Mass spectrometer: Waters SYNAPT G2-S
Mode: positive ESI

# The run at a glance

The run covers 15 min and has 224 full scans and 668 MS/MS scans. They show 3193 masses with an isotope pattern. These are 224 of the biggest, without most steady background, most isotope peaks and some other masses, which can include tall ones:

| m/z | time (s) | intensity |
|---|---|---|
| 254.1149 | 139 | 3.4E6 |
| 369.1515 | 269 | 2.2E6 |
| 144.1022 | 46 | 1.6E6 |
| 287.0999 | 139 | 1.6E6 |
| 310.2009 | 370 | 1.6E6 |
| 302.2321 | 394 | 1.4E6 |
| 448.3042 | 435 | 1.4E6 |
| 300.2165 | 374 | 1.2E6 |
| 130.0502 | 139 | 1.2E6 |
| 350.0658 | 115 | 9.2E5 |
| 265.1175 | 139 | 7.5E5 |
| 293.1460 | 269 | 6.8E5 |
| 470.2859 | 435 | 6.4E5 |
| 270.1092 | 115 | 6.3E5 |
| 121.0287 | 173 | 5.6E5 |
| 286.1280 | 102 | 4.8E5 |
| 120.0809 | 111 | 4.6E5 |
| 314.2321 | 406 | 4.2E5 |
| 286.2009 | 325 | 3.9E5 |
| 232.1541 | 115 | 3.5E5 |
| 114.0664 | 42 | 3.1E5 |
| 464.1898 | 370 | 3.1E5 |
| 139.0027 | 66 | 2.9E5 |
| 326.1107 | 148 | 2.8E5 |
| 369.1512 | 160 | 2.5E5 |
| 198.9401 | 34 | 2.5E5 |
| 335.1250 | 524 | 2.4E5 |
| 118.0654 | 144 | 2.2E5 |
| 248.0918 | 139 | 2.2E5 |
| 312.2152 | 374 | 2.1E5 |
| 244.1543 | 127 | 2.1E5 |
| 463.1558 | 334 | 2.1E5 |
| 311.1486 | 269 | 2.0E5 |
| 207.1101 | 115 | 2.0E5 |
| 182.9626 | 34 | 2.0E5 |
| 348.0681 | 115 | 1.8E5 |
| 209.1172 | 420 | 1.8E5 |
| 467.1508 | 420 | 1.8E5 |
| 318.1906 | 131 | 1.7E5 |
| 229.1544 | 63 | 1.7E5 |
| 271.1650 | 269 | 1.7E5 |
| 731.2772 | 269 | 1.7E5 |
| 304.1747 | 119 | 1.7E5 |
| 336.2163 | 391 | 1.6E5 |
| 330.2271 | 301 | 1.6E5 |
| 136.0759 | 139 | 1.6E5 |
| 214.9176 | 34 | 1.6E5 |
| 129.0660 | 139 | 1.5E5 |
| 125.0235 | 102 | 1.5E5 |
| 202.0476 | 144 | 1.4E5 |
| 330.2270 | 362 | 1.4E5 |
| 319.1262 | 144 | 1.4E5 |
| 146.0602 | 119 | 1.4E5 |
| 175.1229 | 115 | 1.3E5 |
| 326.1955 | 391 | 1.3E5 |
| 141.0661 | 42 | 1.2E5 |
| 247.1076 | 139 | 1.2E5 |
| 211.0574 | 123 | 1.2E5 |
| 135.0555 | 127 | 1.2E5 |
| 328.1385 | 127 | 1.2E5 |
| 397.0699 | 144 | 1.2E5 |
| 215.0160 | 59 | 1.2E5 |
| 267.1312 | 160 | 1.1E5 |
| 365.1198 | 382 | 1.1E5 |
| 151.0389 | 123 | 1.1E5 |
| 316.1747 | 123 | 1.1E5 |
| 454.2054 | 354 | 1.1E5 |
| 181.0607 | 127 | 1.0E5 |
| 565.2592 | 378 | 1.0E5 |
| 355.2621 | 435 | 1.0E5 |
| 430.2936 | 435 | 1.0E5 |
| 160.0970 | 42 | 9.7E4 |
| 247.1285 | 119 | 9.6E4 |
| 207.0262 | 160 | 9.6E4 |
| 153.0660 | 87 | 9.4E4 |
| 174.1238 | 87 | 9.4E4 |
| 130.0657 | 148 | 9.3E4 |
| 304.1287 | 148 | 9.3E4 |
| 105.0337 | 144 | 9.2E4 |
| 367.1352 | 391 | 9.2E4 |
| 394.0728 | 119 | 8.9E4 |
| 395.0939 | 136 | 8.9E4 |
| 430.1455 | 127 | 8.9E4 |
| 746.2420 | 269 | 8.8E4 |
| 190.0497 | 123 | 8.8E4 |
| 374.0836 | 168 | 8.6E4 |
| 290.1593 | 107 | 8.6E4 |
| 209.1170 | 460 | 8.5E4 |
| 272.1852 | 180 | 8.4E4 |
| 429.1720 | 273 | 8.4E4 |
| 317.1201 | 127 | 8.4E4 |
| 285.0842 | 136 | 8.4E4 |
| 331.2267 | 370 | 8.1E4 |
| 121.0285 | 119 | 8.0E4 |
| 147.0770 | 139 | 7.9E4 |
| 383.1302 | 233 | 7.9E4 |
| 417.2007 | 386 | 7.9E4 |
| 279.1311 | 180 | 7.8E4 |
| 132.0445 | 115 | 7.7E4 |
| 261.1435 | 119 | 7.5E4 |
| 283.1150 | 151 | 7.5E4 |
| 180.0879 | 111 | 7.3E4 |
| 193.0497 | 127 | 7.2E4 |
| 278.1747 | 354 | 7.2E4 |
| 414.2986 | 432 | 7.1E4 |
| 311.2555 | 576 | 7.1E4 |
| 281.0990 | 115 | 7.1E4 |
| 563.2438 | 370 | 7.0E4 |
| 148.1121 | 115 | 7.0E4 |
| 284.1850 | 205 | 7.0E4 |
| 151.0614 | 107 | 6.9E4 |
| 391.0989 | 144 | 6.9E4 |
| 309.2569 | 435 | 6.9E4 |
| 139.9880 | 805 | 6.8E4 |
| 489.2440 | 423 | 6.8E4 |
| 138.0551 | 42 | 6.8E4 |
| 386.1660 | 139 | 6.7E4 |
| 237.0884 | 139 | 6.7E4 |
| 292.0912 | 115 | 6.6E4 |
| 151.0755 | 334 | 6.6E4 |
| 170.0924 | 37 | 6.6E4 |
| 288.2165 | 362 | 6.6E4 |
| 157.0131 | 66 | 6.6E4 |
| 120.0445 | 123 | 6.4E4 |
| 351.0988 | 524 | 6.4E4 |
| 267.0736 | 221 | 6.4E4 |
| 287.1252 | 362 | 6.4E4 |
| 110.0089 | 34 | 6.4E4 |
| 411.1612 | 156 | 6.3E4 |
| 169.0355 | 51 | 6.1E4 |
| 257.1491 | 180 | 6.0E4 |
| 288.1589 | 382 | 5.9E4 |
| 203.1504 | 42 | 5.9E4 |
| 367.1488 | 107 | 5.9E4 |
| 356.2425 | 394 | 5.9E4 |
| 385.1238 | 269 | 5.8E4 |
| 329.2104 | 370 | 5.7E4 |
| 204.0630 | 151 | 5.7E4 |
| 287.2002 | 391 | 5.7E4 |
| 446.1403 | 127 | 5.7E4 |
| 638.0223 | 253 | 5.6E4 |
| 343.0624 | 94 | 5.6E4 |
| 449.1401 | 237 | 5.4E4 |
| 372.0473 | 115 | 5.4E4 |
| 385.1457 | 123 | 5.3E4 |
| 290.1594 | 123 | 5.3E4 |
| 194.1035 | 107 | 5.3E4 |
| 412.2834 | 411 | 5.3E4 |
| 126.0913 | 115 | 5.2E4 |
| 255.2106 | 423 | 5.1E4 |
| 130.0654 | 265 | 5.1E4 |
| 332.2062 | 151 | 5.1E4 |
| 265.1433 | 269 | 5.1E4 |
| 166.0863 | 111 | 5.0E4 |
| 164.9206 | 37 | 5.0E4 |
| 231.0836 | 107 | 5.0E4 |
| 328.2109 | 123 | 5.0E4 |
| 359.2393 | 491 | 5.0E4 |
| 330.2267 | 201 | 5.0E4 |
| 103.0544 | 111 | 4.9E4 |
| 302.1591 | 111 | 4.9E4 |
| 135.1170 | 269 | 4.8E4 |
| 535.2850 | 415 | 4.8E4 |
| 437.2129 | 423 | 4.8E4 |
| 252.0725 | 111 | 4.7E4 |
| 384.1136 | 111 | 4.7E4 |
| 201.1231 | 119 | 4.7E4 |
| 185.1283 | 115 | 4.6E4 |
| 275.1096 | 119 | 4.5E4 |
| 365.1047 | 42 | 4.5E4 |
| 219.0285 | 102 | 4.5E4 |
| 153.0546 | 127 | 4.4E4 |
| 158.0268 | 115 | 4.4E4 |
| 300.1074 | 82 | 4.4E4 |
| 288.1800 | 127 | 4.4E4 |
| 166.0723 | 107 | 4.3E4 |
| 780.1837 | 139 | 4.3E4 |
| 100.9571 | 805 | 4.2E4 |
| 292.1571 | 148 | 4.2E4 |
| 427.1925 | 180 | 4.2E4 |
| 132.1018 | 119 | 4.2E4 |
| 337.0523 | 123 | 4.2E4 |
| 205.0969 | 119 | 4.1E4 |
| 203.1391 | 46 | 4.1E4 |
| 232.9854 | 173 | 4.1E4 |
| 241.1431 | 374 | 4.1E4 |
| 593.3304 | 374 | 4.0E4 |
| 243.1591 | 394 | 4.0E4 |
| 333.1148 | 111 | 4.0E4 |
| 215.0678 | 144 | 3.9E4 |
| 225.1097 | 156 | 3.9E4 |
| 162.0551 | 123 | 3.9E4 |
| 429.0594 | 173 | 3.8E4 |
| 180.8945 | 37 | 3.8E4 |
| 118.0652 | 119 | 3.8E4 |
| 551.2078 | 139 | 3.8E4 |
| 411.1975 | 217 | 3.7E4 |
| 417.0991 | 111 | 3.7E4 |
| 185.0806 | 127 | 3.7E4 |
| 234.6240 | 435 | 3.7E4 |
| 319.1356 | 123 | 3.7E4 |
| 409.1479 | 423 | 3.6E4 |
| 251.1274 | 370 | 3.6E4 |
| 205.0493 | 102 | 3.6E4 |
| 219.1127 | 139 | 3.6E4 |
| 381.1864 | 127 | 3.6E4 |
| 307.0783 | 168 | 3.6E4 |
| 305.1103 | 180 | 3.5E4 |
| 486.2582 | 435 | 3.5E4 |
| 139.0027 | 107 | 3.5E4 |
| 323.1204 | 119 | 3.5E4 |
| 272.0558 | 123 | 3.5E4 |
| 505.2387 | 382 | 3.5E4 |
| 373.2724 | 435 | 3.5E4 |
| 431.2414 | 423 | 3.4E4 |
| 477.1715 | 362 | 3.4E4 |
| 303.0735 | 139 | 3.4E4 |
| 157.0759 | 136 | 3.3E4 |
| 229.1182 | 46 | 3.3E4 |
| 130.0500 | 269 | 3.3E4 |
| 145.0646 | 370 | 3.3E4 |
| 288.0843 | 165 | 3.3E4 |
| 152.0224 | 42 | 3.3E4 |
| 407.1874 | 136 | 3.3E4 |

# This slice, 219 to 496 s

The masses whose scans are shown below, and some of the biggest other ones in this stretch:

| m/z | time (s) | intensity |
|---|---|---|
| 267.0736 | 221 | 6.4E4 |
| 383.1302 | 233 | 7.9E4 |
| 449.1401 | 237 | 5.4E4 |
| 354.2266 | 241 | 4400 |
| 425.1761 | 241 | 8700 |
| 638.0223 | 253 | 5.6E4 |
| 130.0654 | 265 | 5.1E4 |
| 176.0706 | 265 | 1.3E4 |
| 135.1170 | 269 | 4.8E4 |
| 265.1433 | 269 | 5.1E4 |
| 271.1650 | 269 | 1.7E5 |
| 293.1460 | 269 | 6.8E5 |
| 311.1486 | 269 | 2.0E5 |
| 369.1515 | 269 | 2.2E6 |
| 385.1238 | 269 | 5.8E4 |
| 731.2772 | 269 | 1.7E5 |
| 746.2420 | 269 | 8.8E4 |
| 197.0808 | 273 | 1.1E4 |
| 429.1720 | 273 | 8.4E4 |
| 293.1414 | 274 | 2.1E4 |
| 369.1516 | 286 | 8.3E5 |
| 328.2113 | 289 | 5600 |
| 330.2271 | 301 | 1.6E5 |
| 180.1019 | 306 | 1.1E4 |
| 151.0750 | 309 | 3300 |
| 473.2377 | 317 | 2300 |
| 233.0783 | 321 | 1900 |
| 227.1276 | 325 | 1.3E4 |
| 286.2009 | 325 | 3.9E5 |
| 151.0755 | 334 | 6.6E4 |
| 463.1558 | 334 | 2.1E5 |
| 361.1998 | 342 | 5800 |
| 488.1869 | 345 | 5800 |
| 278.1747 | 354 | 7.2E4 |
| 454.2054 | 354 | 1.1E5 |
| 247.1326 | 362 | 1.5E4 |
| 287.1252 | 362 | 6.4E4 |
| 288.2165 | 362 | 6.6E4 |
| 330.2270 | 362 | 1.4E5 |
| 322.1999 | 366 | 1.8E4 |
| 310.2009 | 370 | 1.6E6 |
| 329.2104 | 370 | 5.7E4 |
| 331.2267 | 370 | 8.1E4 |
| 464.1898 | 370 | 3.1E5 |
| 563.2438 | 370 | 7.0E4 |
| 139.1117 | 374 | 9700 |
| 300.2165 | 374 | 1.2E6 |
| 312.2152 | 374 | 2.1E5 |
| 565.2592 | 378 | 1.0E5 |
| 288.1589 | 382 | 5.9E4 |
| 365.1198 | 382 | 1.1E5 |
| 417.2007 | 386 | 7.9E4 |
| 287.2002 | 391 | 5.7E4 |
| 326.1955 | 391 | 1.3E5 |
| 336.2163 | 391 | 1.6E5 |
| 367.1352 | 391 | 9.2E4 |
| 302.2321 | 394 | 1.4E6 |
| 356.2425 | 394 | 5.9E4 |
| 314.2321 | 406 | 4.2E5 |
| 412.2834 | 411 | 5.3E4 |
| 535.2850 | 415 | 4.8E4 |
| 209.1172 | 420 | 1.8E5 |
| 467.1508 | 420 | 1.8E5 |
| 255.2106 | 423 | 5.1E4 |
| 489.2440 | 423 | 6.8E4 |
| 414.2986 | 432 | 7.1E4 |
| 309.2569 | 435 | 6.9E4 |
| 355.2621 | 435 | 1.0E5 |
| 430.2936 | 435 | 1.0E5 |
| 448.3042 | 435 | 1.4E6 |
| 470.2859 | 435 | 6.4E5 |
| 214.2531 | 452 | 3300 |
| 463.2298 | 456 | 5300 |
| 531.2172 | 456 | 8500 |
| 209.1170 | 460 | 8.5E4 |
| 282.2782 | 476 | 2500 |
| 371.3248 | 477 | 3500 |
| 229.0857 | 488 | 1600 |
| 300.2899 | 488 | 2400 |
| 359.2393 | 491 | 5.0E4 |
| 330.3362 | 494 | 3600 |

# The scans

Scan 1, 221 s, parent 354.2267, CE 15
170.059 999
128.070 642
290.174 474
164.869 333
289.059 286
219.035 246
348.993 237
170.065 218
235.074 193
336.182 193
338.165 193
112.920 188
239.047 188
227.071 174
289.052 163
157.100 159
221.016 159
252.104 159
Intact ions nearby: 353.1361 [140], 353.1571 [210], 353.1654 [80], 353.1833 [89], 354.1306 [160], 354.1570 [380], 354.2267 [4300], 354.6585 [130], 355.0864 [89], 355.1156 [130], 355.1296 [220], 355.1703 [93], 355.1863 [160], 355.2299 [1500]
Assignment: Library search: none. Formula candidates: C19H32NO5+, score 0.17.

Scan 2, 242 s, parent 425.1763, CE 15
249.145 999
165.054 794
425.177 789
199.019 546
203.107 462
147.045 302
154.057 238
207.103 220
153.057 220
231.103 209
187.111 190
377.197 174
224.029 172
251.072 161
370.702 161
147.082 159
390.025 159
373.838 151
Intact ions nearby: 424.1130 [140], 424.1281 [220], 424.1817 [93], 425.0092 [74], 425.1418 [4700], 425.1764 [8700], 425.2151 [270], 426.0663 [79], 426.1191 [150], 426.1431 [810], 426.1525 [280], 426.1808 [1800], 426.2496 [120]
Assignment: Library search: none. No formula scored well. Precursor loses C6H8O6 to 249.145.

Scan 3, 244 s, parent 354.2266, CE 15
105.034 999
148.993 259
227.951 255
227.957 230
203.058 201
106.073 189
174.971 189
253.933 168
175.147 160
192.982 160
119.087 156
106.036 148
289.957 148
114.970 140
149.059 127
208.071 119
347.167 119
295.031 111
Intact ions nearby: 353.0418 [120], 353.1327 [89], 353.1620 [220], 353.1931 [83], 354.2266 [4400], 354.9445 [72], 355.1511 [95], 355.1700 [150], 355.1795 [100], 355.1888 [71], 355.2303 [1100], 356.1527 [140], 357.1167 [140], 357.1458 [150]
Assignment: Tentative composition C19H32NO5+. This scan alone may not settle the call. Some main peaks are unassigned, so the spectrum may be mixed.

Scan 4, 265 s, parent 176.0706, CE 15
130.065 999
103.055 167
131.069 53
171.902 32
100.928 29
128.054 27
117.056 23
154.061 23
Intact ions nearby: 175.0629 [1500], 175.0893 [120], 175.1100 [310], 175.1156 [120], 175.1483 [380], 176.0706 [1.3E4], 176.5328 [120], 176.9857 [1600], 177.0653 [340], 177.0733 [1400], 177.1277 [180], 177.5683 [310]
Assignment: C10H10NO2+; most likely C10H9NO2 as [M+H]+. No structure assigned. This scan alone may not settle the call.
Structure candidates for C10H9NO2 [M+H]+, most likely first:
- Indole-3-acetic acid, O=C(O)Cc1c[nH]c2ccccc12 (13%)
- not listed (87%)
Assigned peaks:
- 103.055 C8H7+ loss of C2H3NO2
- 130.065 C9H8N+ loss of CH2O2

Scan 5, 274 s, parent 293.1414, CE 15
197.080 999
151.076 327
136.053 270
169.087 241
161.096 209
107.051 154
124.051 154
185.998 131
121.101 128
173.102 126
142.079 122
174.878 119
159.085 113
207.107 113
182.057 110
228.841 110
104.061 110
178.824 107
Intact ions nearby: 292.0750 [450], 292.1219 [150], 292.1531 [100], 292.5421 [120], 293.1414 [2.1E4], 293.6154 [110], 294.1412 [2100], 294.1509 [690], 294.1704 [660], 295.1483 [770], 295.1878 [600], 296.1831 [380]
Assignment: Tentative composition C16H22ClN2O+. Another ion of the same compound would help confirm this. Some main peaks are unassigned, so the spectrum may be mixed.

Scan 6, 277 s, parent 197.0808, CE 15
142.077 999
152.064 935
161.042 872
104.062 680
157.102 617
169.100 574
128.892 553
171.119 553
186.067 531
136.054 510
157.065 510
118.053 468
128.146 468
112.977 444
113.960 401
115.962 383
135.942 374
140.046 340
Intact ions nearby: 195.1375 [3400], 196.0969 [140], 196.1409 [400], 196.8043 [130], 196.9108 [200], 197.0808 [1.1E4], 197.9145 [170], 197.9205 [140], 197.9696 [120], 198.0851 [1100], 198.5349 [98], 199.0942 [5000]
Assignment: The ion is C10H13O4+. This scan alone may not settle the call. Some main peaks are unassigned, so the spectrum may be mixed.

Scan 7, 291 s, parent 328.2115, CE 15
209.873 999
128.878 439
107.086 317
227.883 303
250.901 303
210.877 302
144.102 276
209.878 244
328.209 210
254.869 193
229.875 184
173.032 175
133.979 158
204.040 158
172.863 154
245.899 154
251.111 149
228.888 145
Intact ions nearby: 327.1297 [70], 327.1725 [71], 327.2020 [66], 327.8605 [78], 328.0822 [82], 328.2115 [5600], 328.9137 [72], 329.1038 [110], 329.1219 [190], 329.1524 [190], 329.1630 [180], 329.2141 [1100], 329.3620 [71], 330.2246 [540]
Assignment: Tentative composition C17H30NO5+. This spectrum alone may not be enough to confirm it. Some main peaks are unassigned, so the spectrum may be mixed.

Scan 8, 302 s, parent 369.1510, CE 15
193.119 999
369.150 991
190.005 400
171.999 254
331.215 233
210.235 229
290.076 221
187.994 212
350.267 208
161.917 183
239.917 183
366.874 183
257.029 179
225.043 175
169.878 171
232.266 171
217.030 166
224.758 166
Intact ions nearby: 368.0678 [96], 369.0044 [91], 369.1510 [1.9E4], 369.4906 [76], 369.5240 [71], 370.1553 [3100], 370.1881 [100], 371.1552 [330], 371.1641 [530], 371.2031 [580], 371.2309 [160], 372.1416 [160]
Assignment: Tentative composition C16H26NaO8+. This scan alone may not settle the call. Some main peaks are unassigned, so the spectrum may be mixed.

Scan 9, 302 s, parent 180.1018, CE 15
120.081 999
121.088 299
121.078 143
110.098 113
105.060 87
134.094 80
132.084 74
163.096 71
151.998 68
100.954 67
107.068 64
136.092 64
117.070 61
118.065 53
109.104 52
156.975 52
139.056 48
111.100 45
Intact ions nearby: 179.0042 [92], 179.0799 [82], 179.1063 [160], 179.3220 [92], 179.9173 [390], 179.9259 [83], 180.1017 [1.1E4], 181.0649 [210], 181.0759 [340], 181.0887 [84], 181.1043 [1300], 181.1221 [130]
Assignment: C10H14NO2+; most likely C10H13NO2 as [M+H]+. No structure assigned. Likely class: Pyridines and derivatives. This scan alone may not settle the call.
Assigned peaks:
- 110.098 C7H12N+ loss of C3H2O2
- 117.070 C9H9+ loss of CH5NO2
- 118.065 C8H8N+ loss of C2H6O2
- 120.081 C8H10N+ loss of C2H4O2

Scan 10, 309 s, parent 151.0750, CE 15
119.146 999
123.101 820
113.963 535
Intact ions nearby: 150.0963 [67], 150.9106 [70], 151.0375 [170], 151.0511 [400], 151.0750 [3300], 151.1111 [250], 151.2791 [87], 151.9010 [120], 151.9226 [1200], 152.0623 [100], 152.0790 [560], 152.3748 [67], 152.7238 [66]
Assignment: Tentative composition C9H11O2+. Some main peaks are unassigned, so the spectrum may be mixed.

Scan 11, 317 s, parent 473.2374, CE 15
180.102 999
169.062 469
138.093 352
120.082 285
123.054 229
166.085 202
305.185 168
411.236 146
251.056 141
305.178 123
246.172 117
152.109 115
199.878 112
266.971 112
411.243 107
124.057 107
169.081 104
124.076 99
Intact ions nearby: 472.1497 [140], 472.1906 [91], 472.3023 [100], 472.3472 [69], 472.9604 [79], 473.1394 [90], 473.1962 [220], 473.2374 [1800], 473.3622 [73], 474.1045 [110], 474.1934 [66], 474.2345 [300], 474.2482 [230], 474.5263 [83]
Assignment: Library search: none. No formula scored well. Small ions: 138.093 C8H12NO+.

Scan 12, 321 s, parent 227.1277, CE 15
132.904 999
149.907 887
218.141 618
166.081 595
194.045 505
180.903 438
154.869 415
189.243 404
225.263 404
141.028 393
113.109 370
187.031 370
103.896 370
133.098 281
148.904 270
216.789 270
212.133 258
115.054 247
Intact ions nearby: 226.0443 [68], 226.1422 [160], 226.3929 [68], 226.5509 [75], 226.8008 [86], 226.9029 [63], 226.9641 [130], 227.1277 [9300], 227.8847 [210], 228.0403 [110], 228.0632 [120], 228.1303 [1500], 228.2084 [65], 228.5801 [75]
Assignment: Tentative composition C12H19O4+. May be an in-source fragment. Some main peaks are unassigned, so the spectrum may be mixed.

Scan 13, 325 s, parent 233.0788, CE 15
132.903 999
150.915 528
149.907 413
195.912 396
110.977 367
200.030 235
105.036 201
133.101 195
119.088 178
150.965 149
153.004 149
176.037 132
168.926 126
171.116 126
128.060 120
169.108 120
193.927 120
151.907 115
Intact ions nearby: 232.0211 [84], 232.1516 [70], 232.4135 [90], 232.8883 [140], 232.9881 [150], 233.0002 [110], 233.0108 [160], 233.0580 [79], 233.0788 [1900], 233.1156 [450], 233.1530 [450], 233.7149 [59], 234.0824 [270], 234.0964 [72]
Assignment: Reads as inorganic or metal-containing ion. This scan alone may not settle the call. The spectrum may be mixed.

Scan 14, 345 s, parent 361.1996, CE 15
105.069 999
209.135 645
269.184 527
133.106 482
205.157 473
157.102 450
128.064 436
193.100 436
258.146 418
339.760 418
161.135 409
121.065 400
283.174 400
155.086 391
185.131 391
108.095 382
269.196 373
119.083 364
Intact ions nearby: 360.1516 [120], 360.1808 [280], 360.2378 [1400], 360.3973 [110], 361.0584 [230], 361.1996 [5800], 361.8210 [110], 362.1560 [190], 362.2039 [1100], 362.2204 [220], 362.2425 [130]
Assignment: Tentative composition C21H29O5+. Some main peaks are unassigned, so the spectrum may be mixed.

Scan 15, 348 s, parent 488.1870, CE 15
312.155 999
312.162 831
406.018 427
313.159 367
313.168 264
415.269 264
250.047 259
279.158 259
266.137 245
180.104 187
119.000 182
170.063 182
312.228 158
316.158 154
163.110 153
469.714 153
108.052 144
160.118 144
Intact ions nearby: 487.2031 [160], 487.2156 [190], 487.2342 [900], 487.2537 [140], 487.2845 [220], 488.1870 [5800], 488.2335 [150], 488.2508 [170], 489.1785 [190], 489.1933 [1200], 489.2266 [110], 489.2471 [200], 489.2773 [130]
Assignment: Tentative composition C23H31NNaO9+. Another ion of the same compound would help confirm this.
Assigned peaks:
- 163.110 C9H16NaO+
- 250.047 C13H9NNaO3+
- 312.162 C19H22NO3+
- 316.158 C11H26NO9+

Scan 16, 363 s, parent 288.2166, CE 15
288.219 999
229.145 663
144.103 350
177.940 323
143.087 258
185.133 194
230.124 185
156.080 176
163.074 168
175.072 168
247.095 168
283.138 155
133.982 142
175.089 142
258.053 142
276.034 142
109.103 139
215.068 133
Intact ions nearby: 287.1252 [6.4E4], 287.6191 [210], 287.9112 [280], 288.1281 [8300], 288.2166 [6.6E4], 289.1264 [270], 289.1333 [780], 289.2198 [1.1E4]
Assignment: Tentative composition C15H30NO4+. Some main peaks are unassigned, so the spectrum may be mixed.

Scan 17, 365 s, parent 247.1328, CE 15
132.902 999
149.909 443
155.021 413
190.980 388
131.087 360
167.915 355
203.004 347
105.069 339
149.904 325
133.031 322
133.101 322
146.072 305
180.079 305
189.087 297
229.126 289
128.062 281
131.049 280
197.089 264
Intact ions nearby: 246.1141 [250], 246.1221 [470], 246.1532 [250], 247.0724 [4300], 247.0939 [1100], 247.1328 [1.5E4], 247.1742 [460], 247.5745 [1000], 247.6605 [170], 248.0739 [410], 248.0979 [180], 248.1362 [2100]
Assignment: Tentative composition C15H19O3+. Some main peaks are unassigned, so the spectrum may be mixed.

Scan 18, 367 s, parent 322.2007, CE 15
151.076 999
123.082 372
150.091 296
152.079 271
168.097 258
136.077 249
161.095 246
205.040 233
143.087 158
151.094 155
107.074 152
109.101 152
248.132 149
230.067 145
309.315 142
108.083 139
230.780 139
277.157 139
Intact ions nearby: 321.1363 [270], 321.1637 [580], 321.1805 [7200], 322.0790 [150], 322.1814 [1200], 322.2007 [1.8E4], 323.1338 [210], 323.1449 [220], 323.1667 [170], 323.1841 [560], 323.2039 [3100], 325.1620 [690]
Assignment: Tentative composition C18H28NO4+. Some main peaks are unassigned, so the spectrum may be mixed.

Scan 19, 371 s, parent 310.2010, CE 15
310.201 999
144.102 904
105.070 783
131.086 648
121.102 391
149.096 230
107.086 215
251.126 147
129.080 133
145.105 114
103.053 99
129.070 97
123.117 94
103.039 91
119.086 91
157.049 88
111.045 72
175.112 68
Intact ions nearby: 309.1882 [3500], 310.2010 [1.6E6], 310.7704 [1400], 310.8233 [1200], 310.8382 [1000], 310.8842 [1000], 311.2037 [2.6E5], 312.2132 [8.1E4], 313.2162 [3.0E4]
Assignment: A weak lead: CAR 10:3, C17H27NO4, [M+H]+.
Assigned peaks:
- 103.039 C4H7O3+
- 103.053 C8H7+
- 105.070 C8H9+
- 107.086 C8H11+
- 111.045 C6H7O2+
- 119.086 C9H11+
- 121.102 C9H13+
- 123.117 C9H15+
- 129.070 C10H9+
- 131.086 C10H11+
- 144.102 C7H14NO2+
- 149.096 C10H13O+
- 157.049 C7H9O4+
- 175.112 C12H15O+
- 251.126 C14H19O4+ loss of C3H9N
- 310.201 C17H28NO4+ (precursor)

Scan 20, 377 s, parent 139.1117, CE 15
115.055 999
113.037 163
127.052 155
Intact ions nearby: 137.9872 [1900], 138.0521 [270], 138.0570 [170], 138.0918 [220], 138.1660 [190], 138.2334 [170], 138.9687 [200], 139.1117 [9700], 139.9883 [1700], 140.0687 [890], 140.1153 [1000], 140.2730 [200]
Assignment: Tentative composition C9H15O+. Some main peaks are unassigned, so the spectrum may be mixed.

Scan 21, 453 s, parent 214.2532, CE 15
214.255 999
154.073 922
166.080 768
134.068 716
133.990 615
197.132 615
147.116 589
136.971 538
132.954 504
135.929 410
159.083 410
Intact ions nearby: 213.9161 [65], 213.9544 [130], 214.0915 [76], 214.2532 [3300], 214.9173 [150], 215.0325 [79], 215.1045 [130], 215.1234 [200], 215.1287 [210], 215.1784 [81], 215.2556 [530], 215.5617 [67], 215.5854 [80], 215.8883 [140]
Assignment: Tentative composition C14H32N+. Some main peaks are unassigned, so the spectrum may be mixed.

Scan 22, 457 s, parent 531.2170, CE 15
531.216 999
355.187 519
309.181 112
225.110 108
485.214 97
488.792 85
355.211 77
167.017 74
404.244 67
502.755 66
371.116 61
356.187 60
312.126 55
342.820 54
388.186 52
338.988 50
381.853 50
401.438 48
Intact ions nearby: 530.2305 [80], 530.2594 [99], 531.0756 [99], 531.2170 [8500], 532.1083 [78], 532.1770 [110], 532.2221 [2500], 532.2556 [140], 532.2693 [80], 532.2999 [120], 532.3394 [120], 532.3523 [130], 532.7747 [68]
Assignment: C26H36NaO10+; most likely C26H36O10 as [M+Na]+. No structure assigned. This scan alone may not settle the call.
Assigned peaks:
- 167.017 C4H7O7+
- 225.110 C10H18NaO4+
- 309.181 C19H26NaO2+
- 355.187 C20H28NaO4+
- 485.214 C25H34NaO8+ loss of CH2O2
- 531.216 C26H36NaO10+ (precursor)

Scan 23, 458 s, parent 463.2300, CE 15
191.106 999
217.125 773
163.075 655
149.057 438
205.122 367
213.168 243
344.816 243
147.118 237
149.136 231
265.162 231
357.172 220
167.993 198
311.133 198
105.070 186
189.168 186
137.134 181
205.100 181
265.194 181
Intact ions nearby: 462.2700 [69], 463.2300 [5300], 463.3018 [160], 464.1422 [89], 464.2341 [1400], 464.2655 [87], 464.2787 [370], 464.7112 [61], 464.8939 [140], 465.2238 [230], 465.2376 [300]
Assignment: Tentative composition C25H35O8+. This scan alone may not settle the call. Some main peaks are unassigned, so the spectrum may be mixed.

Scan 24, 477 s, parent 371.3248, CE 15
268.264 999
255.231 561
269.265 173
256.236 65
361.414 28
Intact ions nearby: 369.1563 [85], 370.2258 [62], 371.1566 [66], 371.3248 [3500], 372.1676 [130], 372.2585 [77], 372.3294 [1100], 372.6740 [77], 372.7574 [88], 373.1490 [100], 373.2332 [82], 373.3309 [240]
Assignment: Tentative composition C21H43N2O3+.
Assigned peaks:
- 255.231 C16H31O2+
- 268.264 C17H34NO+

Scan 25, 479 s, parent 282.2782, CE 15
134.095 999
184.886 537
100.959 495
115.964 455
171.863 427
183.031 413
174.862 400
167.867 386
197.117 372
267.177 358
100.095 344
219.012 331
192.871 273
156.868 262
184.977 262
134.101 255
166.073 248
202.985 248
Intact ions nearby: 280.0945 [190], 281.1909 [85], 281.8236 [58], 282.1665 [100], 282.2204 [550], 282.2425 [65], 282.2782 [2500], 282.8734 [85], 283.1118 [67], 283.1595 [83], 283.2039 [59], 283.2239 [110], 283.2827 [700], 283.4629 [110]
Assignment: Tentative composition C18H36NO+. This scan alone may not settle the call. Some main peaks are unassigned, so the spectrum may be mixed.

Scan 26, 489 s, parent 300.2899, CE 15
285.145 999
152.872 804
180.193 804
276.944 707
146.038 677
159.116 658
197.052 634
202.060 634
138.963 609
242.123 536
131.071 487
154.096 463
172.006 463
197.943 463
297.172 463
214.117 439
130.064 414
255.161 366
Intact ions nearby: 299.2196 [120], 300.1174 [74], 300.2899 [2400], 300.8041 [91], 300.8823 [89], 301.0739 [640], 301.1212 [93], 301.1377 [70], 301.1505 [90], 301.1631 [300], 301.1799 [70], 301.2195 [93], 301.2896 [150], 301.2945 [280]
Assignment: Tentative composition C18H38NO2+. This scan alone may not settle the call. Some main peaks are unassigned, so the spectrum may be mixed.

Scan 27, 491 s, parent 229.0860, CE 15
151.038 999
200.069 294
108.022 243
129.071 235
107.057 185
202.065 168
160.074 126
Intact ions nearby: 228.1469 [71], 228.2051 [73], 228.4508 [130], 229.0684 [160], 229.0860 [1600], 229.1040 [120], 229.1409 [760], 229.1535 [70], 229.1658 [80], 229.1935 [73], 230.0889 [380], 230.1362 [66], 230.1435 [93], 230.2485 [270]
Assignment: [M+H]+ of C14H12O3; best candidate, uncertain: oxybenzone, COc1ccc(C(=O)c2ccccc2)c(O)c1. The spectrum may be mixed.
Structure candidates for C14H12O3 [M+H]+, most likely first:
- oxybenzone, COc1ccc(C(=O)c2ccccc2)c(O)c1 (53%)
- not listed (47%)
Assigned peaks:
- 129.071 C10H9+
- 151.038 C8H7O3+ loss of C6H6

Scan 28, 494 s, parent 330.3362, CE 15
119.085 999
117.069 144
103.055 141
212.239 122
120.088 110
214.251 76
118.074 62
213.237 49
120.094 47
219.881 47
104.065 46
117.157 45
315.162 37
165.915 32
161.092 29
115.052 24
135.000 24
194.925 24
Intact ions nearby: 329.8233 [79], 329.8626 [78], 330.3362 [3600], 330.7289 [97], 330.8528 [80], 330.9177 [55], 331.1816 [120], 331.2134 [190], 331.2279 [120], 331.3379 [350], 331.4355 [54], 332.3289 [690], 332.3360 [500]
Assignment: Tentative composition C20H44NO2+. This scan alone may not settle the call.

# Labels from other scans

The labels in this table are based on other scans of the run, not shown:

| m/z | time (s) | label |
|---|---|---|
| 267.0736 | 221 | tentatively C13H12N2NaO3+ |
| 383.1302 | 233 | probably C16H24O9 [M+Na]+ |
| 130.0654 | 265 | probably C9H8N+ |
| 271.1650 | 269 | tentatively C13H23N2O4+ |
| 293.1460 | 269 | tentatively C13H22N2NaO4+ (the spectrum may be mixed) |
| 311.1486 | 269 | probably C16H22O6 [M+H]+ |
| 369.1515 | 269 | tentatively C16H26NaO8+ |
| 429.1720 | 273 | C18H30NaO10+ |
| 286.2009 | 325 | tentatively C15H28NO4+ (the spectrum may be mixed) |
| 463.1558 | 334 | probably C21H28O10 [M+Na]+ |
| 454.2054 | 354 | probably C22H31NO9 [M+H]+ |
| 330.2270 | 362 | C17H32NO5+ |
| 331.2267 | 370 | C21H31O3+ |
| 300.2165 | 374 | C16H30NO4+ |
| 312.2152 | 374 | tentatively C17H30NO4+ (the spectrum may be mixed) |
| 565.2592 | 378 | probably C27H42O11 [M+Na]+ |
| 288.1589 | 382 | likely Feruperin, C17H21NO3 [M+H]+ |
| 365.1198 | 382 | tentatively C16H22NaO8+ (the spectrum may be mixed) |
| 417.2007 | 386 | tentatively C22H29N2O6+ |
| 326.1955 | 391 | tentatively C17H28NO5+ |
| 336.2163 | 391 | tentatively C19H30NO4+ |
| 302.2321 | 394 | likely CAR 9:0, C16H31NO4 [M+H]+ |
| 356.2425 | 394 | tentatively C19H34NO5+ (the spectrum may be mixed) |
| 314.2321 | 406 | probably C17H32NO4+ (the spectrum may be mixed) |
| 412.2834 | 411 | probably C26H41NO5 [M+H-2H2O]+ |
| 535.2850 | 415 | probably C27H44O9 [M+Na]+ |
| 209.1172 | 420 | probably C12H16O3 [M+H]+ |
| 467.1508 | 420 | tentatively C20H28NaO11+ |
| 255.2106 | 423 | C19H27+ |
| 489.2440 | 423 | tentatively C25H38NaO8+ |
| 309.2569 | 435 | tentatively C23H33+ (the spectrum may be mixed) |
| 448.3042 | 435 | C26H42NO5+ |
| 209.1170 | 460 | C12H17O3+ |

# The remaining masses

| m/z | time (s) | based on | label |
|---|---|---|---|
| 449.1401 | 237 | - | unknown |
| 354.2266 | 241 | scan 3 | tentatively C19H32NO5+ (the spectrum may be mixed) |
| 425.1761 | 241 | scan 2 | unknown |
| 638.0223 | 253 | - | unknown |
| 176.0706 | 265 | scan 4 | probably C10H9NO2 [M+H]+ |
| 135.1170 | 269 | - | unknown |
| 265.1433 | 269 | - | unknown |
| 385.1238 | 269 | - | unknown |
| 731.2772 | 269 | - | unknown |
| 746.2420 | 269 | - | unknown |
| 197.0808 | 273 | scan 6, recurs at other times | probably C10H13O4+ (the spectrum may be mixed) (perhaps background, or a peak's tail) |
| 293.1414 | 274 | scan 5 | tentatively C16H22ClN2O+ (the spectrum may be mixed) |
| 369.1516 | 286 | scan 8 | tentatively C16H26NaO8+ (the spectrum may be mixed) |
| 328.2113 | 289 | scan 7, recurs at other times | tentatively C17H30NO5+ (the spectrum may be mixed) (perhaps background, or a peak's tail) |
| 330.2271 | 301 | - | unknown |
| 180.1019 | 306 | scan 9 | probably C10H13NO2 [M+H]+ |
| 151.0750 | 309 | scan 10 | tentatively C9H11O2+ (the spectrum may be mixed) |
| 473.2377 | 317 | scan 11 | unknown |
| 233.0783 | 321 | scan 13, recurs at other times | probably an inorganic or metal-containing ion (perhaps background, or a peak's tail) |
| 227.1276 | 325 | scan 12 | tentatively C12H19O4+ (the spectrum may be mixed) |
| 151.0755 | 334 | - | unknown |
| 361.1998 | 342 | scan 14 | tentatively C21H29O5+ (the spectrum may be mixed) |
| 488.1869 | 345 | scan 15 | tentatively C23H31NNaO9+ |
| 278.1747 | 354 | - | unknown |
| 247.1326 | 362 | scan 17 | tentatively C15H19O3+ (the spectrum may be mixed) |
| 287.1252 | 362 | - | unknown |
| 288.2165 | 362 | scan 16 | tentatively C15H30NO4+ (the spectrum may be mixed) |
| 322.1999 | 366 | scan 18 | tentatively C18H28NO4+ (the spectrum may be mixed) |
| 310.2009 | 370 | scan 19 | tentatively CAR 10:3, C17H27NO4 [M+H]+ |
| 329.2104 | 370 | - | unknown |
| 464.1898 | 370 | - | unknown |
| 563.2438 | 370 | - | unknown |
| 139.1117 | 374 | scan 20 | tentatively C9H15O+ (the spectrum may be mixed) |
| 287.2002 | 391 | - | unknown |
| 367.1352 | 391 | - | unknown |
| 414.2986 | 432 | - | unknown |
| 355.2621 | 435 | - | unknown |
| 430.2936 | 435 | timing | probably [M+H-H2O]+ of the molecule that gives 448.3042 (C26H41NO5) |
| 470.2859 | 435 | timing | probably [M+Na]+ of the molecule that gives 448.3042 (C26H41NO5) |
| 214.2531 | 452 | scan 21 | tentatively C14H32N+ (the spectrum may be mixed) |
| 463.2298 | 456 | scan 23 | tentatively C25H35O8+ (the spectrum may be mixed) |
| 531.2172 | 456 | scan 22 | probably C26H36O10 [M+Na]+ |
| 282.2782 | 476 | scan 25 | tentatively C18H36NO+ (the spectrum may be mixed) |
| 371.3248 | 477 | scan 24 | tentatively C21H43N2O3+ |
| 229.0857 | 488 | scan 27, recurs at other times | tentatively oxybenzone, C14H12O3 [M+H]+ (the spectrum may be mixed) (perhaps background, or a peak's tail) |
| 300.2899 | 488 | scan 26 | tentatively C18H38NO2+ (the spectrum may be mixed) |
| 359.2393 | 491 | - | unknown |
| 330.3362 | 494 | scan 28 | tentatively C20H44NO2+ |

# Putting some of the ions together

- At 435 s, 3 masses probably come from one molecule, C26H41NO5: 448.3042 [M+H]+, 470.2859 [M+Na]+ and 430.2936 [M+H-H2O]+.